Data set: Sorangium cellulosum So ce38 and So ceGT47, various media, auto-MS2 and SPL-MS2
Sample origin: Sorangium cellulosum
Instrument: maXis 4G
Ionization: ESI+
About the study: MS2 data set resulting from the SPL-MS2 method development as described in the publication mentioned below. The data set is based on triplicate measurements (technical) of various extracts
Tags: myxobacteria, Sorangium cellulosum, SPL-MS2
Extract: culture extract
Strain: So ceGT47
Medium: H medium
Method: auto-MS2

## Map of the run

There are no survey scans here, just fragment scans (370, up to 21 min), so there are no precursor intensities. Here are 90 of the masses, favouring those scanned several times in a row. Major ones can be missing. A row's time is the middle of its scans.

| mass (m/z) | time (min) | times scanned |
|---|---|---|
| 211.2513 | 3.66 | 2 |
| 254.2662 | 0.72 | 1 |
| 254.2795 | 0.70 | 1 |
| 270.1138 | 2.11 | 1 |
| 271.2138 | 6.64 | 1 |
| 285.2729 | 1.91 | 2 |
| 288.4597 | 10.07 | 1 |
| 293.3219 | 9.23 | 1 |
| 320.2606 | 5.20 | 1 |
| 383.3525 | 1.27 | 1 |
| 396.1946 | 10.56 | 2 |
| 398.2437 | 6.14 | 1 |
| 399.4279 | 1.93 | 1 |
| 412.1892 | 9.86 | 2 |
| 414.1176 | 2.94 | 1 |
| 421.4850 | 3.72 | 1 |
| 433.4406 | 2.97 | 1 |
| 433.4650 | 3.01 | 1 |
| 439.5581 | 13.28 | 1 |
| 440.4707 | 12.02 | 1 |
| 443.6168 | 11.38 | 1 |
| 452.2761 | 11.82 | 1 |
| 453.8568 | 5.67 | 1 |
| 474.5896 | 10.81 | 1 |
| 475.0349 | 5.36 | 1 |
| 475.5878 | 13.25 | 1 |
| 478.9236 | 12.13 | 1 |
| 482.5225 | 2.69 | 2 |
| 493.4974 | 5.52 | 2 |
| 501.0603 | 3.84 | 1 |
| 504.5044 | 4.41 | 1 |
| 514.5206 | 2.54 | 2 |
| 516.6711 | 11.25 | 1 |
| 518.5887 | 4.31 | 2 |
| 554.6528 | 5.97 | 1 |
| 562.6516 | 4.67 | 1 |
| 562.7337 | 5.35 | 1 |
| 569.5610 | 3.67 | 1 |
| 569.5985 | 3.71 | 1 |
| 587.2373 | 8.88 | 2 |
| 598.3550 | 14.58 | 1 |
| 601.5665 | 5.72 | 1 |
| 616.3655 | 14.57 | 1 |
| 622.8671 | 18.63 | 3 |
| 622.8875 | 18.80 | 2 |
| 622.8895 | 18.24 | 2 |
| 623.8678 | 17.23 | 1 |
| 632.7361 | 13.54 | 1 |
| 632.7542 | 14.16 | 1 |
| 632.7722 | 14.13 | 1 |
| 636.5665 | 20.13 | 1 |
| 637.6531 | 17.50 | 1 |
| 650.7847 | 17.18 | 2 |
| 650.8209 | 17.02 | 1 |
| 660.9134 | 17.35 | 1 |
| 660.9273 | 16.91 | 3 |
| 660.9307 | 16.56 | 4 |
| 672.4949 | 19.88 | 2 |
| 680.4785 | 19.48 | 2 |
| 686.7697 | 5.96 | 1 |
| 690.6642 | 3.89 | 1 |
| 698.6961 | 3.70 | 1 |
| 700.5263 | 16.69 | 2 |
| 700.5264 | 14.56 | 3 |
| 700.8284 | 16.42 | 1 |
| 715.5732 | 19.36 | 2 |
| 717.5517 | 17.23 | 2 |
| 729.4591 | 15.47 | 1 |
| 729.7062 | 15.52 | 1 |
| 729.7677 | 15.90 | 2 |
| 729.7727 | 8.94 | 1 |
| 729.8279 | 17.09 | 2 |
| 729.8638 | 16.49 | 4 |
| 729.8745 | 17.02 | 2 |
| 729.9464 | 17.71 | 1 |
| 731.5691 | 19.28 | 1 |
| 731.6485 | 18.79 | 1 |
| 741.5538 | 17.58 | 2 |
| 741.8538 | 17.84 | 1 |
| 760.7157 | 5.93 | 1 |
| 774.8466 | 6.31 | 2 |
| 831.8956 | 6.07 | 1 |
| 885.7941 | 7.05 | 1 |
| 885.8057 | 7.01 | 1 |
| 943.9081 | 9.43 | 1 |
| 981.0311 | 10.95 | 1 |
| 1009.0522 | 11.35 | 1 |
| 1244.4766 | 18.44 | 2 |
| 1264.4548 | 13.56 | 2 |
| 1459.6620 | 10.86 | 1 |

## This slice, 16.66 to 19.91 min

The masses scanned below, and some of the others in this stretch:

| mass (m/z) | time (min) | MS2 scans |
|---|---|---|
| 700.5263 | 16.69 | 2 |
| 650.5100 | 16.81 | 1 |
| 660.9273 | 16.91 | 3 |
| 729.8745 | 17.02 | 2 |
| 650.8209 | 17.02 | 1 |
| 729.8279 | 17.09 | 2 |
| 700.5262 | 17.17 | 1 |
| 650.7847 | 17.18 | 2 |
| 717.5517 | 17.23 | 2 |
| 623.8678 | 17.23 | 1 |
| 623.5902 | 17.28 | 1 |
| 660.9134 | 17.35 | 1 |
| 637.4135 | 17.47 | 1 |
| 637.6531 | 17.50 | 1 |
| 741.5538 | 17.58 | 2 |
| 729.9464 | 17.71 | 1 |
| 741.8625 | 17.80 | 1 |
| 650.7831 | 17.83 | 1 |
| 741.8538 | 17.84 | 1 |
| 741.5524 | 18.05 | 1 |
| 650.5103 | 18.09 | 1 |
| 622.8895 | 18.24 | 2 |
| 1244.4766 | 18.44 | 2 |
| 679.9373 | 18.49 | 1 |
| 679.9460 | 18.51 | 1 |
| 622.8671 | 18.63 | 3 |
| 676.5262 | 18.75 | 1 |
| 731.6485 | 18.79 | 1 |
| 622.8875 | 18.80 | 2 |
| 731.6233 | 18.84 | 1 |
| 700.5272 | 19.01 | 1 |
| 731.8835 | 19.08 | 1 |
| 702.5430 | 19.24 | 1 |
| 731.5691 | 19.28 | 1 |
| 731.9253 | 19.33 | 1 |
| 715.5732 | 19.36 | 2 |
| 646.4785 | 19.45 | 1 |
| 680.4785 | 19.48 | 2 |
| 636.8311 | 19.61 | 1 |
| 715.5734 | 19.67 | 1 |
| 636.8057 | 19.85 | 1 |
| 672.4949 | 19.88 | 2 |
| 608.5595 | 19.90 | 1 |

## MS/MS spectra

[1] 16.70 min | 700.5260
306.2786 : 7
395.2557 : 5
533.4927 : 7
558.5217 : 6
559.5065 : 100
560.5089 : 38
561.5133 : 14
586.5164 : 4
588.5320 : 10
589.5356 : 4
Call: Ion formula C39H75NO7P+; adduct and structure open. Estimated probability 0.98. Class: Glycerophospholipids.
Peak formulas, by exact mass:
  m/z 306.2786 C20H36NO+
  m/z 395.2557 C19H40O6P+
  m/z 533.4927 C35H65O3+
  m/z 559.5065 C37H67O3+

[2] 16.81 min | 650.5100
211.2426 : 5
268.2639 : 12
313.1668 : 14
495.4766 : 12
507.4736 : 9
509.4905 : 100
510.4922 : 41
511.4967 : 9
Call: C35H73NO7P+; most likely C35H72NO7P as [M+H]+. No structure assigned. Estimated probability 0.98. Class: Glycerophospholipids.
Peak formulas, by exact mass:
  m/z 211.2426 C15H31+
  m/z 268.2639 C17H34NO+
  m/z 495.4766 C32H63O3+
  m/z 507.4736 C33H63O3+
  m/z 509.4905 C33H65O3+

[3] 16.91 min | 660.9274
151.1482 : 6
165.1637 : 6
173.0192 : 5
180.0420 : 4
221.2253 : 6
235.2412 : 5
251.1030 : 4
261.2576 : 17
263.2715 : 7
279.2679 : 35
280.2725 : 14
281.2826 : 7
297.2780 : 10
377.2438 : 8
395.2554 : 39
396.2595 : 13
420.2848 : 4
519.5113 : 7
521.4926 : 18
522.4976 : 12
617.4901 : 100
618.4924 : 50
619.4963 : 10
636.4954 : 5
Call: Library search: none. No formula scored well. Small ions: 165.1637 C12H21+, 151.1482 C11H19+.

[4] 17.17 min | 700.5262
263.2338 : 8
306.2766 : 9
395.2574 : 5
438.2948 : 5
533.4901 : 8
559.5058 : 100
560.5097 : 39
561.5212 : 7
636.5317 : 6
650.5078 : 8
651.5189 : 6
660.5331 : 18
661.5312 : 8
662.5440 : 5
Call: C39H75NO7P+; most likely C39H74NO7P as [M+H]+. No structure assigned. Estimated probability 0.93. Class: Glycerophospholipids.
Peak formulas, by exact mass:
  m/z 395.2574 C19H40O6P+
  m/z 438.2948 C21H45NO6P+
  m/z 533.4901 C35H65O3+
  m/z 559.5058 C37H67O3+
  m/z 561.5212 C37H69O3+
  m/z 650.5078 C35H73NO7P+ loss of C4H2

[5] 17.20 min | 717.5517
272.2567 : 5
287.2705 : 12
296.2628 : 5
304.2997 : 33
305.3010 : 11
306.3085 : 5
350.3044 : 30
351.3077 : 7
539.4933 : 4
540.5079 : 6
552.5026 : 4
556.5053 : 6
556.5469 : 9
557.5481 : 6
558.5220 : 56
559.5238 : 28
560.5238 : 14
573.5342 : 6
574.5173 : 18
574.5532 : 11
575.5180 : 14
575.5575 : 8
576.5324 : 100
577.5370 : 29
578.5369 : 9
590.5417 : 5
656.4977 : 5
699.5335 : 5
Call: C39H78N2O7P+; most likely C39H77N2O7P as [M+H]+. No structure assigned. Estimated probability 0.98. Class: Organic phosphoric acids and derivatives.
Peak formulas, by exact mass:
  m/z 272.2567 C16H34NO2+
  m/z 287.2705 C16H35N2O2+
  m/z 304.2997 C21H38N+
  m/z 350.3044 C22H40NO2+
  m/z 556.5469 C38H70NO+
  m/z 557.5481 C35H73O4+
  m/z 558.5220 C37H68NO2+
  m/z 574.5173 C37H68NO3+
  m/z 574.5532 C38H72NO2+
  m/z 576.5324 C37H70NO3+
  m/z 656.4977 C37H71NO6P+ loss of C2H7NO

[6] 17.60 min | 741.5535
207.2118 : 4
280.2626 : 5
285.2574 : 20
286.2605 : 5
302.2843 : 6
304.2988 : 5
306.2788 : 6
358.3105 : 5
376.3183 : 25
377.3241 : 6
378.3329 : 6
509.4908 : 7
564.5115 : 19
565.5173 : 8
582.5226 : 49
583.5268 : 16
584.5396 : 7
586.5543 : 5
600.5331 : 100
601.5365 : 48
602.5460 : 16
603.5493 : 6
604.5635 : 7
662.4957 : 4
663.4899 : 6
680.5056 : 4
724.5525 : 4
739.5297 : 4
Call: Tentative composition C41H78N2O7P+. Estimated probability 0.61.
Peak formulas, by exact mass:
  m/z 280.2626 C18H34NO+
  m/z 285.2574 C21H33+
  m/z 302.2843 C21H36N+
  m/z 304.2988 C21H38N+
  m/z 306.2788 C20H36NO+
  m/z 358.3105 C24H40NO+
  m/z 509.4908 C33H65O3+
  m/z 582.5226 C39H68NO2+
  m/z 584.5396 C39H70NO2+
  m/z 586.5543 C39H72NO2+
  m/z 600.5331 C39H70NO3+
  m/z 604.5635 C39H74NO3+

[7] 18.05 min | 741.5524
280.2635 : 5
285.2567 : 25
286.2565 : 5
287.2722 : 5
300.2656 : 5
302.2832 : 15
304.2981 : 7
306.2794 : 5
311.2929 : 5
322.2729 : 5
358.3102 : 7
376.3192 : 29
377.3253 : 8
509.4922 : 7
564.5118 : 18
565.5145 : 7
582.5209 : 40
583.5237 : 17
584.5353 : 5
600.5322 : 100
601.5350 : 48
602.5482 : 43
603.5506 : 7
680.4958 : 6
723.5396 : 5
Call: Tentative composition C41H78N2O7P+. Estimated probability 0.61.
Peak formulas, by exact mass:
  m/z 280.2635 C18H34NO+
  m/z 285.2567 C21H33+
  m/z 287.2722 C21H35+
  m/z 302.2832 C21H36N+
  m/z 304.2981 C21H38N+
  m/z 306.2794 C20H36NO+
  m/z 311.2929 C20H39O2+
  m/z 322.2729 C20H36NO2+
  m/z 358.3102 C24H40NO+
  m/z 376.3192 C24H42NO2+
  m/z 602.5482 C39H72NO3+
  m/z 680.4958 C39H71NO6P+ loss of C2H7NO
  m/z 723.5396 C41H76N2O6P+ loss of H2O

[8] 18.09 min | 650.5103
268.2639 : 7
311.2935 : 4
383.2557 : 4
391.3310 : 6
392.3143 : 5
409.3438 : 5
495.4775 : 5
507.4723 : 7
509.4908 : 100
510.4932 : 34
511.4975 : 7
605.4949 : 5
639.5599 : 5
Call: Ion formula C35H73NO7P+; adduct and structure open. Estimated probability 0.99. Class: Glycerophospholipids.
Peak formulas, by exact mass:
  m/z 268.2639 C17H34NO+
  m/z 311.2935 C20H39O2+
  m/z 383.2557 C18H40O6P+
  m/z 391.3310 C22H48O3P+
  m/z 409.3438 C22H50O4P+
  m/z 495.4775 C32H63O3+
  m/z 509.4908 C33H65O3+

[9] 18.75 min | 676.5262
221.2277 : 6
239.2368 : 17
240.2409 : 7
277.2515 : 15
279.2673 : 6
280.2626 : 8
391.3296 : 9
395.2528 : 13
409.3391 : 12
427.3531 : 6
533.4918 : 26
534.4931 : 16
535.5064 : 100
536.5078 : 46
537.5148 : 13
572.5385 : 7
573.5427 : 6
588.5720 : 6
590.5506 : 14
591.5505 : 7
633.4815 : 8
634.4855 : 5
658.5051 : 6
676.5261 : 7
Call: Ion formula C37H75NO7P+; adduct and structure open. Estimated probability 0.95. Class: Glycerophospholipids.
Peak formulas, by exact mass:
  m/z 221.2277 C16H29+
  m/z 239.2368 C16H31O+
  m/z 277.2515 C19H33O+
  m/z 279.2673 C19H35O+
  m/z 280.2626 C18H34NO+
  m/z 395.2528 C19H40O6P+
  m/z 533.4918 C35H65O3+
  m/z 535.5064 C35H67O3+
  m/z 633.4815 C35H70O7P+ loss of C2H5N
  m/z 676.5261 C37H75NO7P+ precursor

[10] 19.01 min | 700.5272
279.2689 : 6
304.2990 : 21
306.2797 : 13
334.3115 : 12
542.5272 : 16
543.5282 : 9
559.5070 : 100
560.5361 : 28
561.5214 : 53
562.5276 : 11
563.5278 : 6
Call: C39H75NO7P+; most likely C39H74NO7P as [M+H]+. No structure assigned. Estimated probability 0.95. Class: Glycerophospholipids.
Peak formulas, by exact mass:
  m/z 279.2689 C19H35O+
  m/z 304.2990 C21H38N+
  m/z 306.2797 C20H36NO+
  m/z 334.3115 C22H40NO+
  m/z 542.5272 C37H68NO+
  m/z 559.5070 C37H67O3+
  m/z 560.5361 C37H70NO2+
  m/z 561.5214 C37H69O3+

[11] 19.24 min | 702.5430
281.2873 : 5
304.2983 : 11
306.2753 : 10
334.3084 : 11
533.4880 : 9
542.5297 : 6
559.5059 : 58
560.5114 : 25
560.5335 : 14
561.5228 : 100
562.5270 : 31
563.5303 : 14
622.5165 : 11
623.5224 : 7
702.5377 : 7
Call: C39H77NO7P+; most likely C39H76NO7P as [M+H]+. No structure assigned. Estimated probability 1.00. Class: Glycerophospholipids.
Peak formulas, by exact mass:
  m/z 304.2983 C21H38N+
  m/z 334.3084 C22H40NO+
  m/z 542.5297 C37H68NO+
  m/z 559.5059 C37H67O3+
  m/z 561.5228 C37H69O3+
  m/z 622.5165 C34H73NO6P+ loss of C5H4O
  m/z 702.5377 C39H77NO7P+ precursor

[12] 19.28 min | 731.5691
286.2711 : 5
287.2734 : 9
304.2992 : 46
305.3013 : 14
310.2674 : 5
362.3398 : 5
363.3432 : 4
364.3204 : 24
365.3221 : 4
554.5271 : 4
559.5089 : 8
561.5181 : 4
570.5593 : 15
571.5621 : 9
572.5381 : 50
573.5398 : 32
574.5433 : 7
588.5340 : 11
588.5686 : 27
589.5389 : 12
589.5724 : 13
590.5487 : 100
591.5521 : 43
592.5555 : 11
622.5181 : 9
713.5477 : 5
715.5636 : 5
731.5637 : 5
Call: Tentatively the lipid PE-Cer 38:2;O3 (C40H79N2O7P, [M+H]+). Estimated probability 0.53.
Peak formulas, by exact mass:
  m/z 287.2734 C21H35+
  m/z 304.2992 C21H38N+
  m/z 362.3398 C24H44NO+
  m/z 364.3204 C23H42NO2+
  m/z 559.5089 C37H67O3+
  m/z 570.5593 C39H72NO+
  m/z 571.5621 C36H75O4+
  m/z 572.5381 C38H70NO2+
  m/z 588.5340 C38H70NO3+
  m/z 588.5686 C39H74NO2+
  m/z 590.5487 C38H72NO3+
  m/z 622.5181 C34H73NO6P+
  m/z 731.5637 C40H80N2O7P+ precursor

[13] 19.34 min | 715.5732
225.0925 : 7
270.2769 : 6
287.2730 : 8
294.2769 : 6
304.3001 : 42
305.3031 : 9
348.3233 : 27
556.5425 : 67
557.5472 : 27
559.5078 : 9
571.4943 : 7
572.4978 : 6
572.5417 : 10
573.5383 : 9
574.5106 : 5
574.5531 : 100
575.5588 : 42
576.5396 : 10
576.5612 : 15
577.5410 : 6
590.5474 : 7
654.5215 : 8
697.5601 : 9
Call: Tentatively the lipid PE-Cer 38:2;O2 (C40H79N2O6P, [M+H]+). Estimated probability 0.52.
Peak formulas, by exact mass:
  m/z 225.0925 C15H13O2+
  m/z 270.2769 C17H36NO+
  m/z 287.2730 C21H35+
  m/z 294.2769 C19H36NO+
  m/z 304.3001 C21H38N+
  m/z 348.3233 C23H42NO+
  m/z 572.5417 C38H70NO2+
  m/z 574.5531 C38H72NO2+
  m/z 577.5410 C33H74N2O3P+
  m/z 590.5474 C38H72NO3+
  m/z 654.5215 C38H73NO5P+ loss of C2H7NO
  m/z 697.5601 C40H78N2O5P+ loss of H2O

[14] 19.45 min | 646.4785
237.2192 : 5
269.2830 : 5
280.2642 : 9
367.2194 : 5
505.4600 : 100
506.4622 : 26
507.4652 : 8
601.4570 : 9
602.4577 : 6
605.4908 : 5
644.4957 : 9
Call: Ion formula C35H69NO7P+; adduct and structure open. Estimated probability 0.94. Class: Glycerophospholipids.
Peak formulas, by exact mass:
  m/z 269.2830 C18H37O+
  m/z 280.2642 C18H34NO+
  m/z 505.4600 C33H61O3+
  m/z 601.4570 C34H66O6P+ loss of CH3NO
  m/z 602.4577 C33H65NO6P+ loss of C2H4O

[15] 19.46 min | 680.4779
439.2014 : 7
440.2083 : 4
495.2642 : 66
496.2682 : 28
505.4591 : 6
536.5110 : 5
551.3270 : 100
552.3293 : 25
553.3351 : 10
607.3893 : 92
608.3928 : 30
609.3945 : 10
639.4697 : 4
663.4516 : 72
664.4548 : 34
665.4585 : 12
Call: Likely Tris(2,4-di-tert-butylphenyl)phosphate, CC(C)(C)c1ccc(OP(=O)(Oc2ccc(C(C)(C)C)cc2C(C)(C)C)Oc2ccc(C(C)(C)C)cc2C(C)(C)C)c(C(C)(C)C)c1 (C42H63O4P, [M+NH4]+). Estimated probability 0.74. Class: Organic phosphoric acids and derivatives.
Candidates for C42H63O4P [M+NH4]+, with the chance of each:
  Tris(2,4-di-tert-butylphenyl)phosphate, CC(C)(C)c1ccc(OP(=O)(Oc2ccc(C(C)(C)C)cc2C(C)(C)C)Oc2ccc(C(C)(C)C)cc2C(C)(C)C)c(C(C)(C)C)c1 (0.74)
  none of these (0.26)
Peak formulas, by exact mass:
  m/z 439.2014 C26H32O4P+
  m/z 495.2642 C30H40O4P+
  m/z 551.3270 C34H48O4P+
  m/z 607.3893 C38H56O4P+ loss of C4H11N
  m/z 663.4516 C42H64O4P+ loss of NH3

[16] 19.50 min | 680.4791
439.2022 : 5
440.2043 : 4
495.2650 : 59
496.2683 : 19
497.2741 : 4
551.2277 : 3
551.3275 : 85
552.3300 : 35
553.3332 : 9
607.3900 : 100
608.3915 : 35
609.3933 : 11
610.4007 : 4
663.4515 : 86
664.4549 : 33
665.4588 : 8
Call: Likely Tris(2,4-di-tert-butylphenyl)phosphate, CC(C)(C)c1ccc(OP(=O)(Oc2ccc(C(C)(C)C)cc2C(C)(C)C)Oc2ccc(C(C)(C)C)cc2C(C)(C)C)c(C(C)(C)C)c1 (C42H63O4P, [M+NH4]+). Estimated probability 0.80. Class: Organic phosphoric acids and derivatives.
Candidates for C42H63O4P [M+NH4]+, with the chance of each:
  Tris(2,4-di-tert-butylphenyl)phosphate, CC(C)(C)c1ccc(OP(=O)(Oc2ccc(C(C)(C)C)cc2C(C)(C)C)Oc2ccc(C(C)(C)C)cc2C(C)(C)C)c(C(C)(C)C)c1 (0.80)
  none of these (0.20)
Peak formulas, by exact mass:
  m/z 439.2022 C26H32O4P+
  m/z 495.2650 C30H40O4P+
  m/z 551.3275 C34H48O4P+
  m/z 607.3900 C38H56O4P+ loss of C4H11N
  m/z 663.4515 C42H64O4P+ loss of NH3

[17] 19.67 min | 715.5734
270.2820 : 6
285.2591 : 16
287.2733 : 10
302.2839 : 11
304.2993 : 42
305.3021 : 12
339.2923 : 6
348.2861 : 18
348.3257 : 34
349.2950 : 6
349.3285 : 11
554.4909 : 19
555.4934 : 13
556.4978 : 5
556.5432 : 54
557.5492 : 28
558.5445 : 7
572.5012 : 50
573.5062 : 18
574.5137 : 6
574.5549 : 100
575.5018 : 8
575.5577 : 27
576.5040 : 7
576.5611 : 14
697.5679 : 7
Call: Tentatively the lipid PE-Cer 38:2;O2 (C40H79N2O6P, [M+H]+). Estimated probability 0.51.
Peak formulas, by exact mass:
  m/z 285.2591 C21H33+
  m/z 287.2733 C21H35+
  m/z 302.2839 C21H36N+
  m/z 304.2993 C21H38N+
  m/z 348.3257 C23H42NO+
  m/z 554.4909 C37H64NO2+
  m/z 556.5432 C38H70NO+
  m/z 572.5012 C37H66NO3+
  m/z 574.5549 C38H72NO2+
  m/z 697.5679 C40H78N2O5P+ loss of H2O

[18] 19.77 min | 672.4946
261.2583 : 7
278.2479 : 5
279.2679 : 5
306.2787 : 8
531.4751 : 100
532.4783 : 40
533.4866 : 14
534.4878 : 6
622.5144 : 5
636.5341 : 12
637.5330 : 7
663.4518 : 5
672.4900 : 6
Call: Ion formula C37H71NO7P+; adduct and structure open. Estimated probability 0.98. Class: Glycerophospholipids.
Peak formulas, by exact mass:
  m/z 261.2583 C19H33+
  m/z 278.2479 C18H32NO+
  m/z 279.2679 C19H35O+
  m/z 306.2787 C20H36NO+
  m/z 531.4751 C35H63O3+
  m/z 672.4900 C37H71NO7P+ precursor

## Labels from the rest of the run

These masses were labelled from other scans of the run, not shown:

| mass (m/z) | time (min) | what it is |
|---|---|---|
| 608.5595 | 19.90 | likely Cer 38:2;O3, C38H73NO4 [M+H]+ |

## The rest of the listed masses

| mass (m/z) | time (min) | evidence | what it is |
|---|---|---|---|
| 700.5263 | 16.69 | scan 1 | C39H75NO7P+ |
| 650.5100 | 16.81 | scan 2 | probably C35H72NO7P [M+H]+ |
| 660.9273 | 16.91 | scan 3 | no label |
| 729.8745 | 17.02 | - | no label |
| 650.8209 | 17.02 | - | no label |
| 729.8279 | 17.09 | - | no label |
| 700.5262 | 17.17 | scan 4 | probably C39H74NO7P [M+H]+ |
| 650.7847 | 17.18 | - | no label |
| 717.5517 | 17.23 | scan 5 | probably C39H77N2O7P [M+H]+ |
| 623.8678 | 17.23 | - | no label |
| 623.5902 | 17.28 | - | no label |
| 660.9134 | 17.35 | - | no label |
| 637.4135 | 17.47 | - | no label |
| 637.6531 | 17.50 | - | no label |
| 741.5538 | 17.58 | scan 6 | tentatively C41H78N2O7P+ |
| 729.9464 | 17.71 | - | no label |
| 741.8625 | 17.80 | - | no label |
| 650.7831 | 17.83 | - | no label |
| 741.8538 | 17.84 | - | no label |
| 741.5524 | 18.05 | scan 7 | tentatively C41H78N2O7P+ |
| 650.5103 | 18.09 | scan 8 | C35H73NO7P+ |
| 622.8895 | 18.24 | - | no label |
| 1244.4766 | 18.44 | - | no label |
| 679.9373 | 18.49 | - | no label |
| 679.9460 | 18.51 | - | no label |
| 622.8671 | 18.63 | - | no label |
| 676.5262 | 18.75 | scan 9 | C37H75NO7P+ |
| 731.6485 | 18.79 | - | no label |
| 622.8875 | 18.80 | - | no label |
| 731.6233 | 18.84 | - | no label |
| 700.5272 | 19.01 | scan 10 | probably C39H74NO7P [M+H]+ |
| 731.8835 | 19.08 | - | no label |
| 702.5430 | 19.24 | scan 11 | probably C39H76NO7P [M+H]+ |
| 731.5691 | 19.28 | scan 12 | tentatively PE-Cer 38:2;O3, C40H79N2O7P [M+H]+ |
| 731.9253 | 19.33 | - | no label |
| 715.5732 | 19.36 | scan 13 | tentatively PE-Cer 38:2;O2, C40H79N2O6P [M+H]+ |
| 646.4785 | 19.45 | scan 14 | C35H69NO7P+ |
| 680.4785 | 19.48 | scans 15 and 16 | likely Tris(2,4-di-tert-butylphenyl)phosphate, C42H63O4P [M+NH4]+, usually a lab contaminant |
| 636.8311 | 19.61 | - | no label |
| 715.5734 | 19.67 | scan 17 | tentatively PE-Cer 38:2;O2, C40H79N2O6P [M+H]+ |
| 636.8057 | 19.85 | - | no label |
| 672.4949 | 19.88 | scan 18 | C37H71NO7P+ |